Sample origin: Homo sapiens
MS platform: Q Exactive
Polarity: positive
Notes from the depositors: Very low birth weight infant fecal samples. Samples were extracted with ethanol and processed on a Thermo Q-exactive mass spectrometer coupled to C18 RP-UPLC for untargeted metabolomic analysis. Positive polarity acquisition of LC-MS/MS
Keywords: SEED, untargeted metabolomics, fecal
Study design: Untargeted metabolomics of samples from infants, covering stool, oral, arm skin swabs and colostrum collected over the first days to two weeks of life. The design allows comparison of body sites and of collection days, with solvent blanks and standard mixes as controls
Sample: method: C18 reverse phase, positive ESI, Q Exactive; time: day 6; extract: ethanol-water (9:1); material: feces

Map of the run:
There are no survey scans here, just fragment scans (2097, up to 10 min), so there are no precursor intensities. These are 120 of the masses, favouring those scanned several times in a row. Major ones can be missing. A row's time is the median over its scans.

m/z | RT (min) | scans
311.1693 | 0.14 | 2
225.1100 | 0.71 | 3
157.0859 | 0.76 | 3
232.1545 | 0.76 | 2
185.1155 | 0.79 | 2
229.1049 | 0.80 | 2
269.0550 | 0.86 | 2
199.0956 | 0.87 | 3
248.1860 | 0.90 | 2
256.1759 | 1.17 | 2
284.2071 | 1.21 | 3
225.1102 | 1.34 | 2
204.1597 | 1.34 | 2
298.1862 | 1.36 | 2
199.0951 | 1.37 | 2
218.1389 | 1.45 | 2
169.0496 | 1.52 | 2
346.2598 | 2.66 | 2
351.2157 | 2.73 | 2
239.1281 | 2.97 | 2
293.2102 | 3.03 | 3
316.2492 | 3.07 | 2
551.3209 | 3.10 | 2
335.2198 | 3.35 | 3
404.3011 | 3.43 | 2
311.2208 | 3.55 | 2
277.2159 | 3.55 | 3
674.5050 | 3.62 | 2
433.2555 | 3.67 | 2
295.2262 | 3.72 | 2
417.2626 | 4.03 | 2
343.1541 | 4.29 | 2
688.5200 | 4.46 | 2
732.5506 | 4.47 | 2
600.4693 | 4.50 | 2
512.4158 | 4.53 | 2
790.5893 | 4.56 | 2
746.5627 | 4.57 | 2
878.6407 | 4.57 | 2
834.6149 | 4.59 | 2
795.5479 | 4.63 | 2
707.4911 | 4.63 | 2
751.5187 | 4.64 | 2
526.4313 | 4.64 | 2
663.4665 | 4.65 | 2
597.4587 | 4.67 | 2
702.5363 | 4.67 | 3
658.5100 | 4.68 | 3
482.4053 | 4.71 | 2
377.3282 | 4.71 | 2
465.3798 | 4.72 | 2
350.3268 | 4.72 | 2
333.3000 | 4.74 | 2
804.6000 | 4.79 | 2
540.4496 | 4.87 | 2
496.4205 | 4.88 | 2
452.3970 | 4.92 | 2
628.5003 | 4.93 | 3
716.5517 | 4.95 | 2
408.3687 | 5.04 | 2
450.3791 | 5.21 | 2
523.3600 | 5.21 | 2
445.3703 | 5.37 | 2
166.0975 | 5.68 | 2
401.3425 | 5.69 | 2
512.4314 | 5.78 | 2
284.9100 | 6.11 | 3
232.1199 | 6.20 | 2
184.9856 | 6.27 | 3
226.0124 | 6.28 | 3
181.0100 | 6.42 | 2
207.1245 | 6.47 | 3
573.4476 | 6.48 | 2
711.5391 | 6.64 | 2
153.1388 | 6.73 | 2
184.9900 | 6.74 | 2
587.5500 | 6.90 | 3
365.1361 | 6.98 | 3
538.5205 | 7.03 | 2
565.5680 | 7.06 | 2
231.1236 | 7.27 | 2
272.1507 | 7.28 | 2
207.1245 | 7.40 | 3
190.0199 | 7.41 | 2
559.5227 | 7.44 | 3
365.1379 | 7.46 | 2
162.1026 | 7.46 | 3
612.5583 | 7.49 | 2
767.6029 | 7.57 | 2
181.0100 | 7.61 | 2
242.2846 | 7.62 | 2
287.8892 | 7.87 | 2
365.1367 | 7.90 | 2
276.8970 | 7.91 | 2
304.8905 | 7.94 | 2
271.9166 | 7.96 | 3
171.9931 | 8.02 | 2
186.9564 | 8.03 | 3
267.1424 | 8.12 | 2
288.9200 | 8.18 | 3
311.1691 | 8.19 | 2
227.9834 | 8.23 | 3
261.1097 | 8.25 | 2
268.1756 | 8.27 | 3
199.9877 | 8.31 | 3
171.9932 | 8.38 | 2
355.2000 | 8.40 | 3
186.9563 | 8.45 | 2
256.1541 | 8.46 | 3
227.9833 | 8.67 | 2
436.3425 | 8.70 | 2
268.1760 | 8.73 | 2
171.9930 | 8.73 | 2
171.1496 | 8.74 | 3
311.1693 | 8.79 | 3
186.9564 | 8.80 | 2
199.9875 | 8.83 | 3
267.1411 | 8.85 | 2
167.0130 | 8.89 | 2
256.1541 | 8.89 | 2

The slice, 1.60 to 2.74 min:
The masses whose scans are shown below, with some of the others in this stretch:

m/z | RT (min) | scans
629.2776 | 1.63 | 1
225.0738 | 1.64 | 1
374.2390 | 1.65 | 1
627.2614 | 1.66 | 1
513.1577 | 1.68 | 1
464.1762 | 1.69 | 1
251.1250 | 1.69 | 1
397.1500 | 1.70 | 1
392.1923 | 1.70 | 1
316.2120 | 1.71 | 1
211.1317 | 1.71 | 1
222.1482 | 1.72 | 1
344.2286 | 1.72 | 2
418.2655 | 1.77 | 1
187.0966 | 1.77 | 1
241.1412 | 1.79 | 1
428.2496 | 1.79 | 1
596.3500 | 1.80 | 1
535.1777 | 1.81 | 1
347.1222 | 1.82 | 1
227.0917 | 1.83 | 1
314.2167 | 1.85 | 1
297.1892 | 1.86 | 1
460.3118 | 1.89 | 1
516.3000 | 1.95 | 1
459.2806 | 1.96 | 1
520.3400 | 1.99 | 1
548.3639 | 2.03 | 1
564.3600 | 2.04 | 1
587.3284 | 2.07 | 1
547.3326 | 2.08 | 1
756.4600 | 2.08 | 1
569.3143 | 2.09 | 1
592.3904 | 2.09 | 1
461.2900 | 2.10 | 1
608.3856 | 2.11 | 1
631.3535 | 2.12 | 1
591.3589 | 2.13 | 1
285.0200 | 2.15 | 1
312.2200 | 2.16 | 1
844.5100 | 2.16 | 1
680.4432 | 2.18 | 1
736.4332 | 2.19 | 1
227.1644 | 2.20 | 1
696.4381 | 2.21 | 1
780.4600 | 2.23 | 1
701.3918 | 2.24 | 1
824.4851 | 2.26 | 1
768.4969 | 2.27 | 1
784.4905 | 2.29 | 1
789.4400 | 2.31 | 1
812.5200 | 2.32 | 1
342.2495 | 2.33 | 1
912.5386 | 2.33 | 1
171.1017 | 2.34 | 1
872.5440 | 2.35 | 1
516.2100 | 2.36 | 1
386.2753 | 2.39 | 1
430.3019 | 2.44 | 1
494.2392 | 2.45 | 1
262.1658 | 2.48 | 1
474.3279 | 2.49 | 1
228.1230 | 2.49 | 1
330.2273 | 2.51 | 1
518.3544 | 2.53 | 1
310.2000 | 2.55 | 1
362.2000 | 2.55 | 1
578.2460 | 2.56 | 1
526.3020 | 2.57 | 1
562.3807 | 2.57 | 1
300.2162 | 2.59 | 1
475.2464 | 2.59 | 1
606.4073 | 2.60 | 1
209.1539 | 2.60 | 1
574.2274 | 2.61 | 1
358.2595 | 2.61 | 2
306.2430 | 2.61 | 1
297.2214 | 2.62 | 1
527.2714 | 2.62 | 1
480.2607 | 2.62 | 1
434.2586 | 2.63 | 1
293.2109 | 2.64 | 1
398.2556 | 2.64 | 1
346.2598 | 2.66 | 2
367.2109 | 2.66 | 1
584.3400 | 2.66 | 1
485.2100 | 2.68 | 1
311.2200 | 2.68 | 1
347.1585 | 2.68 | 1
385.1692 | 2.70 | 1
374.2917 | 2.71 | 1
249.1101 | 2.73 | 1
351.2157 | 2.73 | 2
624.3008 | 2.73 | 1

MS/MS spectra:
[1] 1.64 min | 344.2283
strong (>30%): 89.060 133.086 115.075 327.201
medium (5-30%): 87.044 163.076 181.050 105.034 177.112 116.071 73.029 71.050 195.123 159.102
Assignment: [M+NH4]+ of C14H30O8; best candidate, uncertain: heptaethylene glycol, OCCOCCOCCOCCOCCOCCOCCO. Estimated probability 0.56. Class: Organooxygen compounds.
Candidates for C14H30O8 [M+NH4]+, with the chance of each:
- heptaethylene glycol, OCCOCCOCCOCCOCCOCCOCCO, p=0.56
- other, p=0.44
Fragment ions:
- 71.050: C4H7O+
- 73.029: C3H5O2+
- 87.044: C4H7O2+
- 89.060: C4H9O2+
- 105.034: C7H5O+
- 115.075: C6H11O2+
- 159.102: C8H15O3+
- 163.076: C10H11O2+
- 177.112: C8H17O4+
- 195.123: C8H19O5+
- 327.201: C14H31O8+ loss of NH3

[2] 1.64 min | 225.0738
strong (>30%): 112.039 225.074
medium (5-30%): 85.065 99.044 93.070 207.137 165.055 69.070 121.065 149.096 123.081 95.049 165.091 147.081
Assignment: Likely formula C9H14O5 ([M+Na]+, ion C9H14NaO5+).

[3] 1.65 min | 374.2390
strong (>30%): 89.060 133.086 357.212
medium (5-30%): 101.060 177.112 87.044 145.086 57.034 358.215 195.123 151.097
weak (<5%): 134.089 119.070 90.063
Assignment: Likely formula C15H32O9 ([M+NH4]+, ion C15H36NO9+). Estimated probability 0.97.
Candidates for C15H32O9 [M+NH4]+, with the chance of each:
- 1,3-bis[2-[2-(2-hydroxyethoxy)ethoxy]ethoxy]propan-2-ol, OCCOCCOCCOCC(O)COCCOCCOCCO, p=0.32
- OCCOCCOCC(COCCOCCO)OCCOCCO, p=0.07
- OCCOCCOCCOCCOCCOCCOCC(O)CO, p=0.04
- other, p=0.57
Fragment ions:
- 57.034: C3H5O+
- 87.044: C4H7O2+
- 89.060: C4H9O2+
- 101.060: C5H9O2+
- 119.070: C5H11O3+
- 145.086: C7H13O3+
- 151.097: C6H15O4+
- 177.112: C8H17O4+
- 195.123: C8H19O5+
- 357.212: C15H33O9+ loss of NH3

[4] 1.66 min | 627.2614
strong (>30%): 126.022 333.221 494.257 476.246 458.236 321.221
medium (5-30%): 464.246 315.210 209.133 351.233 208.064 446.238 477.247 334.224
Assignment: Likely formula C26H43NO11S2 ([M+NH4]+, ion C26H47N2O11S2+). Estimated probability 0.81.
Fragment ions:
- 126.022: C2H8NO3S+
- 208.064: C7H14NO4S+
- 464.246: C25H38NO5S+
- 476.246: C23H40O8S+•
- 494.257: C22H40NO11+

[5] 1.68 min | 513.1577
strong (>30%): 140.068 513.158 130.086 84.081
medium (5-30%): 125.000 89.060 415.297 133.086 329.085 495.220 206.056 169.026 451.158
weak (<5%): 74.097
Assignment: Low-mass fragments fit 89.060 C4H9O2+, 84.081 C5H10N+.

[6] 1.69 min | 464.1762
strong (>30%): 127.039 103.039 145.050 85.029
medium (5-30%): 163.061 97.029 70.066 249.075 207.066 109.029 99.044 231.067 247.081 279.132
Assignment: Likely formula C19H26O12 ([M+NH4]+, ion C19H30NO12+). Estimated probability 0.96.
Candidates for C19H26O12 [M+NH4]+, with the chance of each:
- COc1cc(OC2OC(COC(=O)CC(C)(O)CC(=O)O)C(O)C(O)C2O)ccc1O, p=0.14
- other, p=0.86
Fragment ions:
- 85.029: C4H5O2+
- 97.029: C5H5O2+
- 99.044: C5H7O2+
- 103.039: C4H7O3+
- 109.029: C6H5O2+
- 127.039: C6H7O3+
- 145.050: C6H9O4+
- 163.061: C6H11O5+
- 207.066: C11H11O4+
- 231.067: C13H11O4+
- 247.081: C10H15O7+
- 249.075: C13H13O5+

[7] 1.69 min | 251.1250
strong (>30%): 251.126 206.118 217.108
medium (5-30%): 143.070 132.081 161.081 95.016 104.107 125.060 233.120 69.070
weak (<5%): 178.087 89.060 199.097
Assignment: Tentative composition C12H20NaO4+.

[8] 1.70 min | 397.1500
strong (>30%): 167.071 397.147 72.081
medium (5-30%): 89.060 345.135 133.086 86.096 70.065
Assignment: Likely formula C17H26O9 ([M+Na]+, ion C17H26NaO9+). Estimated probability 0.97.
Fragment ions:
- 89.060: C4H9O2+
- 167.071: C9H11O3+
- 397.147: C17H26NaO9+ (precursor)

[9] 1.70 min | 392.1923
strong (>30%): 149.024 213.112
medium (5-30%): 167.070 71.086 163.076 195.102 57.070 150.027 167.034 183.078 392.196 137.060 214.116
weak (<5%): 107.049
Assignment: Elutes with scan 8, and the two masses fit one molecule, C17H26O9, as [M+Na]+ there and [M+NH4]+ here. [M+NH4]+ of C17H26O9; a weak lead is Dihydrosyringin, COc1cc(CCCO)cc(OC)c1OC1OC(CO)C(O)C(O)C1O or something close to it. Estimated probability 0.52.
Candidates for C17H26O9 [M+NH4]+, with the chance of each:
- Dihydrosyringin, COc1cc(CCCO)cc(OC)c1OC1OC(CO)C(O)C(O)C1O, p=0.34
- other, p=0.66
Fragment ions:
- 57.070: C4H9+
- 71.086: C5H11+
- 137.060: C8H9O2+
- 149.024: C8H5O3+
- 163.076: C10H11O2+
- 167.034: C8H7O4+
- 167.070: C9H11O3+
- 195.102: C11H15O3+
- 213.112: C11H17O4+
- 392.196: C17H30NO9+ (precursor)

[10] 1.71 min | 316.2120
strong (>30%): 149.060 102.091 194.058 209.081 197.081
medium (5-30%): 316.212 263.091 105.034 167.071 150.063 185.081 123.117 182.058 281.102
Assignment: Likely formula C16H29NO5 ([M+H]+, ion C16H30NO5+). This scan alone may not settle the call. Estimated probability 0.91.
Candidates for C16H29NO5 [M+H]+, with the chance of each:
- COC(=O)CCC(=O)OCCN1C(C)(C)CC(O)CC1(C)C, p=0.40
- C=C(CC(=O)OC)OOCCN1C(C)(C)CC(O)CC1(C)C, p=0.04
- other, p=0.56
Fragment ions:
- 102.091: C5H12NO+
- 105.034: C7H5O+
- 123.117: C9H15+
- 149.060: C9H9O2+
- 167.071: C9H11O3+
- 185.081: C9H13O4+
- 316.212: C16H30NO5+ (precursor)

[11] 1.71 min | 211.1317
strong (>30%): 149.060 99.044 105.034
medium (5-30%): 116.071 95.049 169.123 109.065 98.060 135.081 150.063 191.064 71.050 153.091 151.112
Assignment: Likely formula C12H18O3 ([M+H]+, ion C12H19O3+). Estimated probability 0.79.
Candidates for C12H18O3 [M+H]+, with the chance of each:
- CC(=O)C=CC1C2(C)CC(O)CC1(C)O2, p=0.10
- other, p=0.90
Fragment ions:
- 71.050: C4H7O+
- 95.049: C6H7O+
- 99.044: C5H7O2+
- 105.034: C7H5O+
- 109.065: C7H9O+
- 135.081: C9H11O+ loss of C3H8O2
- 149.060: C9H9O2+
- 151.112: C10H15O+ loss of C2H4O2
- 153.091: C9H13O2+ loss of C3H6O
- 169.123: C10H17O2+ loss of C2H2O

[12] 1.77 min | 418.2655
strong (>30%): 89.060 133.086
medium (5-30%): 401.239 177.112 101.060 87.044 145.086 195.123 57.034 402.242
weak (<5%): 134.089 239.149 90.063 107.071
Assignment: Likely formula C17H36O10 ([M+NH4]+, ion C17H40NO10+). Estimated probability 0.98.
Candidates for C17H36O10 [M+NH4]+, with the chance of each:
- OCCOCCOCCOCCOCCOCC(O)COCCOCCO (in silico), p=0.08
- OCCOCCOCCOCCOCC(O)COCCOCCOCCO (in silico), p=0.07
- other, p=0.85
Fragment ions:
- 57.034: C3H5O+
- 87.044: C4H7O2+
- 89.060: C4H9O2+
- 101.060: C5H9O2+
- 145.086: C7H13O3+
- 177.112: C8H17O4+
- 195.123: C8H19O5+
- 239.149: C10H23O6+
- 401.239: C17H37O10+ loss of NH3

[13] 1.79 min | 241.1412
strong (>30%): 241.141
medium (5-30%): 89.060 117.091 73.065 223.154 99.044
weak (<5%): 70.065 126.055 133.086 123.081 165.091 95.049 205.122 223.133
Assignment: Low-mass fragments fit 89.060 C4H9O2+, 73.065 C4H9O+, 70.065 C4H8N+.

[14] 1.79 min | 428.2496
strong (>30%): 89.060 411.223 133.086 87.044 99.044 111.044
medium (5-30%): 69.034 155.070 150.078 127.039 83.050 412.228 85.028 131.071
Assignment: Likely formula C18H34O10 ([M+NH4]+, ion C18H38NO10+). Estimated probability 0.96.
Fragment ions:
- 69.034: C4H5O+
- 83.050: C5H7O+
- 85.028: C4H5O2+
- 87.044: C4H7O2+
- 89.060: C4H9O2+
- 99.044: C5H7O2+
- 111.044: C6H7O2+
- 127.039: C6H7O3+
- 131.071: C6H11O3+
- 155.070: C8H11O3+
- 411.223: C18H35O10+ loss of NH3

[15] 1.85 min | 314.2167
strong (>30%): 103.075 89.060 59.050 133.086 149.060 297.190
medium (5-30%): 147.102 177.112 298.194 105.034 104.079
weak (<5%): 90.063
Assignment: [M+NH4]+ of C13H28O7, probably hexaethylene glycol monomethyl ether, COCCOCCOCCOCCOCCOCCO. Estimated probability 0.78.
Candidates for C13H28O7 [M+NH4]+, with the chance of each:
- hexaethylene glycol monomethyl ether, COCCOCCOCCOCCOCCOCCO, p=0.78
- other, p=0.22
Fragment ions:
- 59.050: C3H7O+
- 89.060: C4H9O2+
- 103.075: C5H11O2+ (piece *CCOCCOC)
- 105.034: C7H5O+
- 147.102: C7H15O3+ (piece *CCOCCOCCOC)
- 149.060: C9H9O2+
- 297.190: C13H29O7+ loss of NH3

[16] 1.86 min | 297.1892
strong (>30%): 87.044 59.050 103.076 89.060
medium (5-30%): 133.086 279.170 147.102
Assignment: Appears at about the same time as scan 15, and the two masses fit one molecule, C13H28O7, as [M+NH4]+ there and [M+H]+ here. That would make the ion C13H29O7+.
Fragment ions:
- 59.050: C3H7O+
- 87.044: C4H7O2+
- 89.060: C4H9O2+
- 103.076: C5H11O2+
- 147.102: C7H15O3+

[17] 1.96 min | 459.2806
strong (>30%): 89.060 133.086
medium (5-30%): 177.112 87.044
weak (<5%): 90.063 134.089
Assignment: [M+H]+ of C20H42O11. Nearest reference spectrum decaethylene glycol, OCCOCCOCCOCCOCCOCCOCCOCCOCCOCCO; the fit is partial, so an isomer is as likely.
Fragment ions:
- 87.044: C4H7O2+
- 89.060: C4H9O2+
- 177.112: C8H17O4+

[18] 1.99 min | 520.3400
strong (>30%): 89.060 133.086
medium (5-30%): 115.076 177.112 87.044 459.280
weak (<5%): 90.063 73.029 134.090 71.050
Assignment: Low-mass fragments fit 89.060 C4H9O2+, 87.044 C4H7O2+. Ranked ion formulas (unconfirmed): C26H51NO7P+ 0.36.

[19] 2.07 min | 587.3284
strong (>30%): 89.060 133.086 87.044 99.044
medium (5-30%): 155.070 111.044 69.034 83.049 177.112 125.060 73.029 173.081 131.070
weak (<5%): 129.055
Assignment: Likely formula C26H50O14 ([M+H]+, ion C26H51O14+). Estimated probability 0.90.
Candidates for C26H50O14 [M+H]+, with the chance of each:
- OCCOCCOCCOCCOCCOC1COC2C(OCCOCCOCCOCCOCCO)COC12 (in silico), p=0.09
- O=C(CCCCC(=O)OCCOCCOCCOCCOCCO)OCCOCCOCCOCCOCCO (in silico), p=0.04
- other, p=0.87
Fragment ions:
- 69.034: C4H5O+
- 73.029: C3H5O2+
- 83.049: C5H7O+
- 87.044: C4H7O2+
- 89.060: C4H9O2+
- 99.044: C5H7O2+
- 111.044: C6H7O2+
- 125.060: C7H9O2+
- 129.055: C6H9O3+
- 131.070: C6H11O3+
- 155.070: C8H11O3+
- 173.081: C8H13O4+
- 177.112: C8H17O4+

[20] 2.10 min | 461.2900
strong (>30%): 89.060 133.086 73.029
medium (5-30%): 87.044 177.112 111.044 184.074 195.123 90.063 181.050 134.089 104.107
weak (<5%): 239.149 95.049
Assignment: Low-mass fragments fit 104.107 C5H14NO+, 89.060 C4H9O2+, 87.044 C4H7O2+, 73.029 C3H5O2+. Ranked ion formulas (unconfirmed): C27H41O6+ 0.45.

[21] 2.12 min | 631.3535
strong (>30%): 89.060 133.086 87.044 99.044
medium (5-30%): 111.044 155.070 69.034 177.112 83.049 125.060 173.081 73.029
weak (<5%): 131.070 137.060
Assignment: Composition C28H55O15+; not identified further. Estimated probability 0.93.
Fragment ions:
- 69.034: C4H5O+
- 73.029: C3H5O2+
- 83.049: C5H7O+
- 87.044: C4H7O2+
- 89.060: C4H9O2+
- 99.044: C5H7O2+
- 111.044: C6H7O2+
- 125.060: C7H9O2+
- 131.070: C6H11O3+
- 137.060: C8H9O2+
- 155.070: C8H11O3+
- 173.081: C8H13O4+
- 177.112: C8H17O4+

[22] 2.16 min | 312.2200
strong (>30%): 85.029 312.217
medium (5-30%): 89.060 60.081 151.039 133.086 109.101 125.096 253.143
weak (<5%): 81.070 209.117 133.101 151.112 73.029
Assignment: Low-mass fragments fit 109.101 C8H13+, 89.060 C4H9O2+, 85.029 C4H5O2+, 60.081 C3H10N+.

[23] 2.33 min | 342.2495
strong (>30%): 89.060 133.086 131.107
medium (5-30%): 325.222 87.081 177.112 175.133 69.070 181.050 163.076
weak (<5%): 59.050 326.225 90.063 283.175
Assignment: [M+NH4]+ of C15H32O7; best candidate, uncertain: CCCOCCOCCOCCOCCOCCOCCO. Estimated probability 0.63.
Candidates for C15H32O7 [M+NH4]+, with the chance of each:
- CCCOCCOCCOCCOCCOCCOCCO, p=0.63
- other, p=0.37
Fragment ions:
- 59.050: C3H7O+
- 69.070: C5H9+
- 87.081: C5H11O+
- 89.060: C4H9O2+
- 131.107: C7H15O2+
- 163.076: C10H11O2+
- 175.133: C9H19O3+
- 177.112: C8H17O4+
- 325.222: C15H33O7+ loss of NH3

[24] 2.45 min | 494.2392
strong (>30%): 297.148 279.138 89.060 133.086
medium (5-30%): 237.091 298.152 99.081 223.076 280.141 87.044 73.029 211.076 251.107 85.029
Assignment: Likely formula C25H32O9 ([M+NH4]+, ion C25H36NO9+). Estimated probability 0.99.
Fragment ions:
- 73.029: C3H5O2+
- 85.029: C4H5O2+
- 87.044: C4H7O2+
- 89.060: C4H9O2+
- 99.081: C6H11O+
- 211.076: C14H11O2+
- 223.076: C15H11O2+
- 237.091: C16H13O2+
- 251.107: C17H15O2+
- 297.148: C19H21O3+

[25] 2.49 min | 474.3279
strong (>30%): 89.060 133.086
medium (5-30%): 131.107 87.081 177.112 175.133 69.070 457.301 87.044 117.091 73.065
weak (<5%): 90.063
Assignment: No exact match. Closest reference: undecaethylene glycol, OCCOCCOCCOCCOCCOCCOCCOCCOCCOCCOCCO ([M+NH4]+ 520.3328), shifted by -46.0055 (-CH2O2). Formula C21H44O10, [M+NH4]+. The link is tentative.
Fragment ions:
- 73.065: C4H9O+
- 87.044: C4H7O2+
- 87.081: C5H11O+
- 89.060: C4H9O2+
- 131.107: C7H15O2+
- 175.133: C9H19O3+
- 177.112: C8H17O4+
- 457.301: C21H45O10+ loss of NH3

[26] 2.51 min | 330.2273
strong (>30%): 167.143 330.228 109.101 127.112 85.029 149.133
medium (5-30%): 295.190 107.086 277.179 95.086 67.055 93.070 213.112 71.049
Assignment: acylcarnitine; CAR 10:1;O; C17H31NO5; [M+H]+. Only the carbons, unsaturation and extra oxygens of the chain are known.
Fragment ions:
- 67.055: C5H7+
- 71.049: C4H7O+
- 85.029: C4H5O2+
- 93.070: C7H9+
- 95.086: C7H11+
- 107.086: C8H11+
- 109.101: C8H13+
- 127.112: C8H15O+
- 149.133: C11H17+
- 167.143: C11H19O+
- 213.112: C11H17O4+
- 277.179: C17H25O3+ loss of 2 H2O + NH3
- 295.190: C17H27O4+ loss of H2O + NH3
- 330.228: C17H32NO5+ (precursor)

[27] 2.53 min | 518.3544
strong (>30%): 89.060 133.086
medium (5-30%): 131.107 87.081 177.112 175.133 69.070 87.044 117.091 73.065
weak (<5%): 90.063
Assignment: Likely formula C23H48O11 ([M+NH4]+, ion C23H52NO11+). Estimated probability 0.99.
Candidates for C23H48O11 [M+NH4]+, with the chance of each:
- CCCOCCOCCOCCOCCOCCOCCOCCOCCOCCOCCO, p=0.22
- CC(C)OCCOCCOCCOCCOCCOCCOCCOCCOCCOCCO, p=0.18
- other, p=0.60
Fragment ions:
- 69.070: C5H9+
- 73.065: C4H9O+
- 87.044: C4H7O2+
- 87.081: C5H11O+
- 89.060: C4H9O2+
- 117.091: C6H13O2+
- 131.107: C7H15O2+
- 175.133: C9H19O3+
- 177.112: C8H17O4+

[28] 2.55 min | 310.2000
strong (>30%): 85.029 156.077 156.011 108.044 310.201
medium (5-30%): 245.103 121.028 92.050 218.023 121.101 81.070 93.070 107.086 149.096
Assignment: [M+H]+ of CAR 10:3, C17H27NO4 (rule-based lipid annotation).
Fragment ions:
- 81.070: C6H9+
- 85.029: C4H5O2+
- 92.050: C6H6N+
- 93.070: C7H9+
- 107.086: C8H11+
- 108.044: C6H6NO+
- 121.028: C7H5O2+
- 121.101: C9H13+
- 149.096: C10H13O+
- 310.201: C17H28NO4+ (precursor)

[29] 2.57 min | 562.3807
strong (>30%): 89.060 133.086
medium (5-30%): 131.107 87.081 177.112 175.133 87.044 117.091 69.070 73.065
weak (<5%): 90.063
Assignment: Likely formula C25H52O12 ([M+NH4]+, ion C25H56NO12+). Estimated probability 0.99. Class: Organooxygen compounds.
Candidates for C25H52O12 [M+NH4]+, with the chance of each:
- CCCOCCOCCOCCOCCOCCOCCOCCOCCOCCOCCOCCO, p=0.43
- CC(C)OCCOCCOCCOCCOCCOCCOCCOCCOCCOCCOCCO, p=0.24
- other, p=0.33
Fragment ions:
- 69.070: C5H9+
- 73.065: C4H9O+
- 87.044: C4H7O2+
- 87.081: C5H11O+
- 89.060: C4H9O2+
- 117.091: C6H13O2+
- 131.107: C7H15O2+
- 175.133: C9H19O3+
- 177.112: C8H17O4+

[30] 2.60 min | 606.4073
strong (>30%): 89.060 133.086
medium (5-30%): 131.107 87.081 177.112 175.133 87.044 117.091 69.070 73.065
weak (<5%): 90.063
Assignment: Likely formula C27H56O13 ([M+NH4]+, ion C27H60NO13+). Estimated probability 0.99. Class: Organooxygen compounds.
Candidates for C27H56O13 [M+NH4]+, with the chance of each:
- CCCOCCOCCOCCOCCOCCOCCOCCOCCOCCOCCOCCOCCO, p=0.28
- CC(C)OCCOCCOCCOCCOCCOCCOCCOCCOCCOCCOCCOCCO, p=0.24
- other, p=0.48
Fragment ions:
- 69.070: C5H9+
- 73.065: C4H9O+
- 87.044: C4H7O2+
- 87.081: C5H11O+
- 89.060: C4H9O2+
- 117.091: C6H13O2+
- 131.107: C7H15O2+
- 175.133: C9H19O3+
- 177.112: C8H17O4+

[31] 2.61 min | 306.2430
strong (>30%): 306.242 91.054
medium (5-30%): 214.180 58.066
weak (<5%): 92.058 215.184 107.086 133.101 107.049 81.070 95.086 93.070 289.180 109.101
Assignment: Likely formula C19H32NO2 ([M]+, ion C19H32NO2+). Estimated probability 0.93.
Candidates for C19H32NO2 [M]+, with the chance of each:
- C[N+](C)(CCCCCCCCCC(=O)O)Cc1ccccc1 (in silico), p=0.21
- other, p=0.79
Fragment ions:
- 58.066: C3H8N+
- 81.070: C6H9+
- 91.054: C7H7+
- 107.049: C7H7O+
- 107.086: C8H11+
- 214.180: C12H24NO2+ loss of C7H8
- 306.242: C19H32NO2+ (precursor)

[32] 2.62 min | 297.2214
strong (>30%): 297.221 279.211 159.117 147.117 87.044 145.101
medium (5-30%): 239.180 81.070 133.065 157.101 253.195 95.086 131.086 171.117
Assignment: Composition C21H29O+; not identified further. Estimated probability 1.00.
Fragment ions:
- 81.070: C6H9+
- 95.086: C7H11+
- 131.086: C10H11+
- 133.065: C9H9O+
- 145.101: C11H13+
- 147.117: C11H15+
- 157.101: C12H13+
- 159.117: C12H15+
- 171.117: C13H15+
- 239.180: C18H23+ loss of C3H6O
- 253.195: C19H25+ loss of C2H4O
- 279.211: C21H27+ loss of H2O
- 297.221: C21H29O+ (precursor)

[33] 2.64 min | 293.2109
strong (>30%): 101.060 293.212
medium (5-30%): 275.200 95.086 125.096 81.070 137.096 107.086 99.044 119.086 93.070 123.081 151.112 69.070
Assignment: Composition C18H29O3+; not identified further. Estimated probability 1.00.
Fragment ions:
- 69.070: C5H9+
- 81.070: C6H9+
- 93.070: C7H9+
- 95.086: C7H11+
- 99.044: C5H7O2+
- 101.060: C5H9O2+
- 107.086: C8H11+
- 119.086: C9H11+
- 123.081: C8H11O+
- 125.096: C8H13O+
- 137.096: C9H13O+
- 151.112: C10H15O+
- 275.200: C18H27O2+ loss of H2O
- 293.212: C18H29O3+ (precursor)

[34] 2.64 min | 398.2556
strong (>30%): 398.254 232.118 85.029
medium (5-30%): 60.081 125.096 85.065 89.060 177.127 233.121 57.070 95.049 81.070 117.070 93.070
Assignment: acylcarnitine; CAR 14:3;O2; C21H35NO6; [M+H]+. Only the carbons, unsaturation and extra oxygens of the chain are known.
Fragment ions:
- 57.070: C4H9+
- 60.081: C3H10N+
- 81.070: C6H9+
- 85.029: C4H5O2+
- 85.065: C5H9O+
- 93.070: C7H9+
- 95.049: C6H7O+
- 117.070: C9H9+
- 125.096: C8H13O+
- 177.127: C12H17O+
- 232.118: C10H18NO5+
- 398.254: C21H36NO6+ (precursor)

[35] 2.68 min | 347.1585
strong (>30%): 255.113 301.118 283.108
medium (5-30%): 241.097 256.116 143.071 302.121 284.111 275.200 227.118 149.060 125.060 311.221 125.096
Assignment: Precursor loses C2H6O to 301.118.

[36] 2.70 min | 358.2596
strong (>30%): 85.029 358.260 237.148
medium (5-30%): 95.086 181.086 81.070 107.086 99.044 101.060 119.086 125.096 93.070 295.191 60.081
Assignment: Fragments are those of a acylcarnitine. Mass fits CAR 12:1;O, C19H35NO5, as [M+H]+. Only the carbons, unsaturation and extra oxygens of the chain are known.
Fragment ions:
- 60.081: C3H10N+
- 81.070: C6H9+
- 85.029: C4H5O2+
- 93.070: C7H9+
- 95.086: C7H11+
- 99.044: C5H7O2+
- 101.060: C5H9O2+
- 107.086: C8H11+
- 119.086: C9H11+
- 125.096: C8H13O+
- 181.086: C10H13O3+
- 295.191: C17H27O4+
- 358.260: C19H36NO5+ (precursor)

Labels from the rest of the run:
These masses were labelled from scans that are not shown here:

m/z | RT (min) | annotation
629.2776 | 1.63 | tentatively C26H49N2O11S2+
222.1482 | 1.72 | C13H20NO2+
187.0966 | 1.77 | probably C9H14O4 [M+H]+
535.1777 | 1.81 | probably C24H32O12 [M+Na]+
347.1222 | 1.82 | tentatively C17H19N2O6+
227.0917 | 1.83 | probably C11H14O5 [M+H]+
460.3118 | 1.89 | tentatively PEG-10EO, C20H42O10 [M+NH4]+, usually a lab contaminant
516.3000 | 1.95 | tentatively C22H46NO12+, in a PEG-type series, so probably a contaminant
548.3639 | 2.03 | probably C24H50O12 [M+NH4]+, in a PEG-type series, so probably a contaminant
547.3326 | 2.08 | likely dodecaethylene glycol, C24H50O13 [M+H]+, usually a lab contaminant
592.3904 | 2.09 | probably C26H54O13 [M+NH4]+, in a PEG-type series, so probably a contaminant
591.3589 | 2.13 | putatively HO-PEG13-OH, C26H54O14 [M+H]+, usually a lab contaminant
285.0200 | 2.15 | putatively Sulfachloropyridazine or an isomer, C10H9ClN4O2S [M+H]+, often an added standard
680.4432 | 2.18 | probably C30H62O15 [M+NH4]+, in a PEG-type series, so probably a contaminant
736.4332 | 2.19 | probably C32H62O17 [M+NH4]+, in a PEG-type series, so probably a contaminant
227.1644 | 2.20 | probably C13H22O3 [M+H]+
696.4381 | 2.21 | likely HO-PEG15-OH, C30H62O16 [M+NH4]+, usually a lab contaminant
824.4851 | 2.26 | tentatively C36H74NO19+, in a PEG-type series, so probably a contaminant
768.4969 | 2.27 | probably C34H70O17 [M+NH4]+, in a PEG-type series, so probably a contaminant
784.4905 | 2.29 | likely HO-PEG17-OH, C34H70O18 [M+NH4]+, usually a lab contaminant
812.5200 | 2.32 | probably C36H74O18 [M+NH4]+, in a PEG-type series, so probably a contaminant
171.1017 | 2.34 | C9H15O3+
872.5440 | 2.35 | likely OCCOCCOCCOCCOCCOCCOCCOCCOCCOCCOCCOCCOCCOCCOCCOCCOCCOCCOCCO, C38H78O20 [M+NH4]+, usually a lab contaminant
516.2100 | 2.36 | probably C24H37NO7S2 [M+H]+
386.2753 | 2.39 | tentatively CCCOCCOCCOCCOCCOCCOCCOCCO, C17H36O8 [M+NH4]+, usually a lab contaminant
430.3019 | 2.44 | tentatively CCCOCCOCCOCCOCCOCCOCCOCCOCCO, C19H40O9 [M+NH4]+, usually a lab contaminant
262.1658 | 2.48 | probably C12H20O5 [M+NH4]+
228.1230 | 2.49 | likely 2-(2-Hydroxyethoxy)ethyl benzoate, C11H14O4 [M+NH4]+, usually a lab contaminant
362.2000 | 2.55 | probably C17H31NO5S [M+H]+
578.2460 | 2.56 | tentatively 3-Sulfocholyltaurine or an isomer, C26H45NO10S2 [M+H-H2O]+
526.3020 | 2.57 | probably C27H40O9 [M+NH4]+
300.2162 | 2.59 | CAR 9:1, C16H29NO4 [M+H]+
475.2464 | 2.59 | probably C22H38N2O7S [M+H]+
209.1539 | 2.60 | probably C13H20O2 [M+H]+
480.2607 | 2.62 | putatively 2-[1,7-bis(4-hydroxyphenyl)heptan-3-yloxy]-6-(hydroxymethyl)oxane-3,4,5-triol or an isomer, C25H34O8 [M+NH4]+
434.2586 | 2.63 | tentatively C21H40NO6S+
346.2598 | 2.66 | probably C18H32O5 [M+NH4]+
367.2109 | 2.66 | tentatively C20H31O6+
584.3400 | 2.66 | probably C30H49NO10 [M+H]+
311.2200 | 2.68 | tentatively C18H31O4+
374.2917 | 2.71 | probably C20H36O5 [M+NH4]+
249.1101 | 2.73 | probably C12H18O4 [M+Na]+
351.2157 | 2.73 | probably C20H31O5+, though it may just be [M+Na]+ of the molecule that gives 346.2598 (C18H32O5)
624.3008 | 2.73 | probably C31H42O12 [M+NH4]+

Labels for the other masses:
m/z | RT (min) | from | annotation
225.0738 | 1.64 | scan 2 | probably C9H14O5 [M+Na]+
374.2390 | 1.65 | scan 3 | probably C15H32O9 [M+NH4]+
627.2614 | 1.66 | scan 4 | probably C26H43NO11S2 [M+NH4]+
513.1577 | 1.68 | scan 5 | unknown
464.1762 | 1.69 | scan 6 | probably C19H26O12 [M+NH4]+
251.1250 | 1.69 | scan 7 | tentatively C12H20NaO4+
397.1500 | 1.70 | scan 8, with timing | probably [M+Na]+ of the molecule that gives 392.1923 (tentatively Dihydrosyringin or an isomer)
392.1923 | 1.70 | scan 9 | tentatively Dihydrosyringin or an isomer, C17H26O9 [M+NH4]+
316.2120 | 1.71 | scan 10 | probably C16H29NO5 [M+H]+
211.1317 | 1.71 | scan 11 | probably C12H18O3 [M+H]+
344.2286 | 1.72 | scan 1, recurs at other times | tentatively heptaethylene glycol, C14H30O8 [M+NH4]+, usually a lab contaminant (perhaps background, or a peak's tail)
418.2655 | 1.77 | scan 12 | probably C17H36O10 [M+NH4]+
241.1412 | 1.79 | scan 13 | unknown
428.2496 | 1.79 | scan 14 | probably C18H34O10 [M+NH4]+
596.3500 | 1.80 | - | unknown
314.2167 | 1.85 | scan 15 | likely hexaethylene glycol monomethyl ether, C13H28O7 [M+NH4]+, usually a lab contaminant
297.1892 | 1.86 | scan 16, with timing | probably [M+H]+ of the molecule that gives 314.2167 (likely hexaethylene glycol monomethyl ether), usually a lab contaminant
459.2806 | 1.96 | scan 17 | tentatively decaethylene glycol or an isomer, C20H42O11 [M+H]+, usually a lab contaminant
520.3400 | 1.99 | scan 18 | unknown
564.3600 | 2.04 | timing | probably [M+NH4]+ of the molecule that gives 547.3326 (likely dodecaethylene glycol), usually a lab contaminant
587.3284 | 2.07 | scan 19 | probably C26H50O14 [M+H]+
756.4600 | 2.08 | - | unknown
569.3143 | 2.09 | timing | probably [M+Na]+ of the molecule that gives 547.3326 (likely dodecaethylene glycol), usually a lab contaminant
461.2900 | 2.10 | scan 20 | unknown
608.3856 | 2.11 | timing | probably [M+NH4]+ of the molecule that gives 591.3589 (putatively HO-PEG13-OH), usually a lab contaminant
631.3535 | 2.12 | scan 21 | C28H55O15+
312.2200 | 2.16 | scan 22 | unknown
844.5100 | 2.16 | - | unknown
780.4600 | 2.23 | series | likely an ethoxylated polymer, one of a series with steps of C2H4O
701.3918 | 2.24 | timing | probably [M+Na]+ of the molecule that gives 696.4381 (likely HO-PEG15-OH), usually a lab contaminant
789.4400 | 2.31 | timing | probably [M+Na]+ of the molecule that gives 784.4905 (likely HO-PEG17-OH), usually a lab contaminant
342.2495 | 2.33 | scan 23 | tentatively CCCOCCOCCOCCOCCOCCOCCO, C15H32O7 [M+NH4]+, usually a lab contaminant
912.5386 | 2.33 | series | likely an ethoxylated polymer, one of a series with steps of C2H4O
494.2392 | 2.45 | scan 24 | probably C25H32O9 [M+NH4]+
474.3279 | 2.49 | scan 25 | probably C21H44O10 [M+NH4]+, in a PEG-type series, so probably a contaminant
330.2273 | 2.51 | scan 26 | CAR 10:1;O, C17H31NO5 [M+H]+
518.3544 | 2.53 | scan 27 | probably C23H48O11 [M+NH4]+, in a PEG-type series, so probably a contaminant
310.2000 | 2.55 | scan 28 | CAR 10:3, C17H27NO4 [M+H]+
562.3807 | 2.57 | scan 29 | probably C25H52O12 [M+NH4]+, in a PEG-type series, so probably a contaminant
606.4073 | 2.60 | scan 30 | probably C27H56O13 [M+NH4]+, in a PEG-type series, so probably a contaminant
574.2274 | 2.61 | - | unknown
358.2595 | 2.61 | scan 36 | CAR 12:1;O, C19H35NO5 [M+H]+
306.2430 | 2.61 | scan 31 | probably C19H32NO2 [M]+
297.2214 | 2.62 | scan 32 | C21H29O+
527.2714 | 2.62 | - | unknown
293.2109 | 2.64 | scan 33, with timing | probably [M+H-2H2O]+ of the molecule that gives 346.2598 (C18H32O5)
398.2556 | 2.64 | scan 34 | CAR 14:3;O2, C21H35NO6 [M+H]+
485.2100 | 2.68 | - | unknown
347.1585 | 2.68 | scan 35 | unknown
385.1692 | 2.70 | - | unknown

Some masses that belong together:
- At 1.70 min, 2 masses probably come from one molecule, tentatively Dihydrosyringin or an isomer (C17H26O9): 392.1923 [M+NH4]+ and 397.1500 [M+Na]+.
- At 1.85 min, 2 masses probably come from one molecule, likely hexaethylene glycol monomethyl ether (C13H28O7), usually a lab contaminant: 314.2167 [M+NH4]+ and 297.1892 [M+H]+.
- At 2.08 min, 3 masses probably come from one molecule, likely dodecaethylene glycol (C24H50O13), usually a lab contaminant: 547.3326 [M+H]+, 569.3143 [M+Na]+ and 564.3600 [M+NH4]+.
- At 2.13 min, 2 masses probably come from one molecule, putatively HO-PEG13-OH (C26H54O14), usually a lab contaminant: 591.3589 [M+H]+ and 608.3856 [M+NH4]+.
- At 2.21 min, 2 masses probably come from one molecule, likely HO-PEG15-OH (C30H62O16), usually a lab contaminant: 696.4381 [M+NH4]+ and 701.3918 [M+Na]+.
- At 2.29 min, 2 masses probably come from one molecule, likely HO-PEG17-OH (C34H70O18), usually a lab contaminant: 784.4905 [M+NH4]+ and 789.4400 [M+Na]+.
- At 2.66 min, 2 masses probably come from one molecule, C18H32O5: 346.2598 [M+NH4]+ and 293.2109 [M+H-2H2O]+.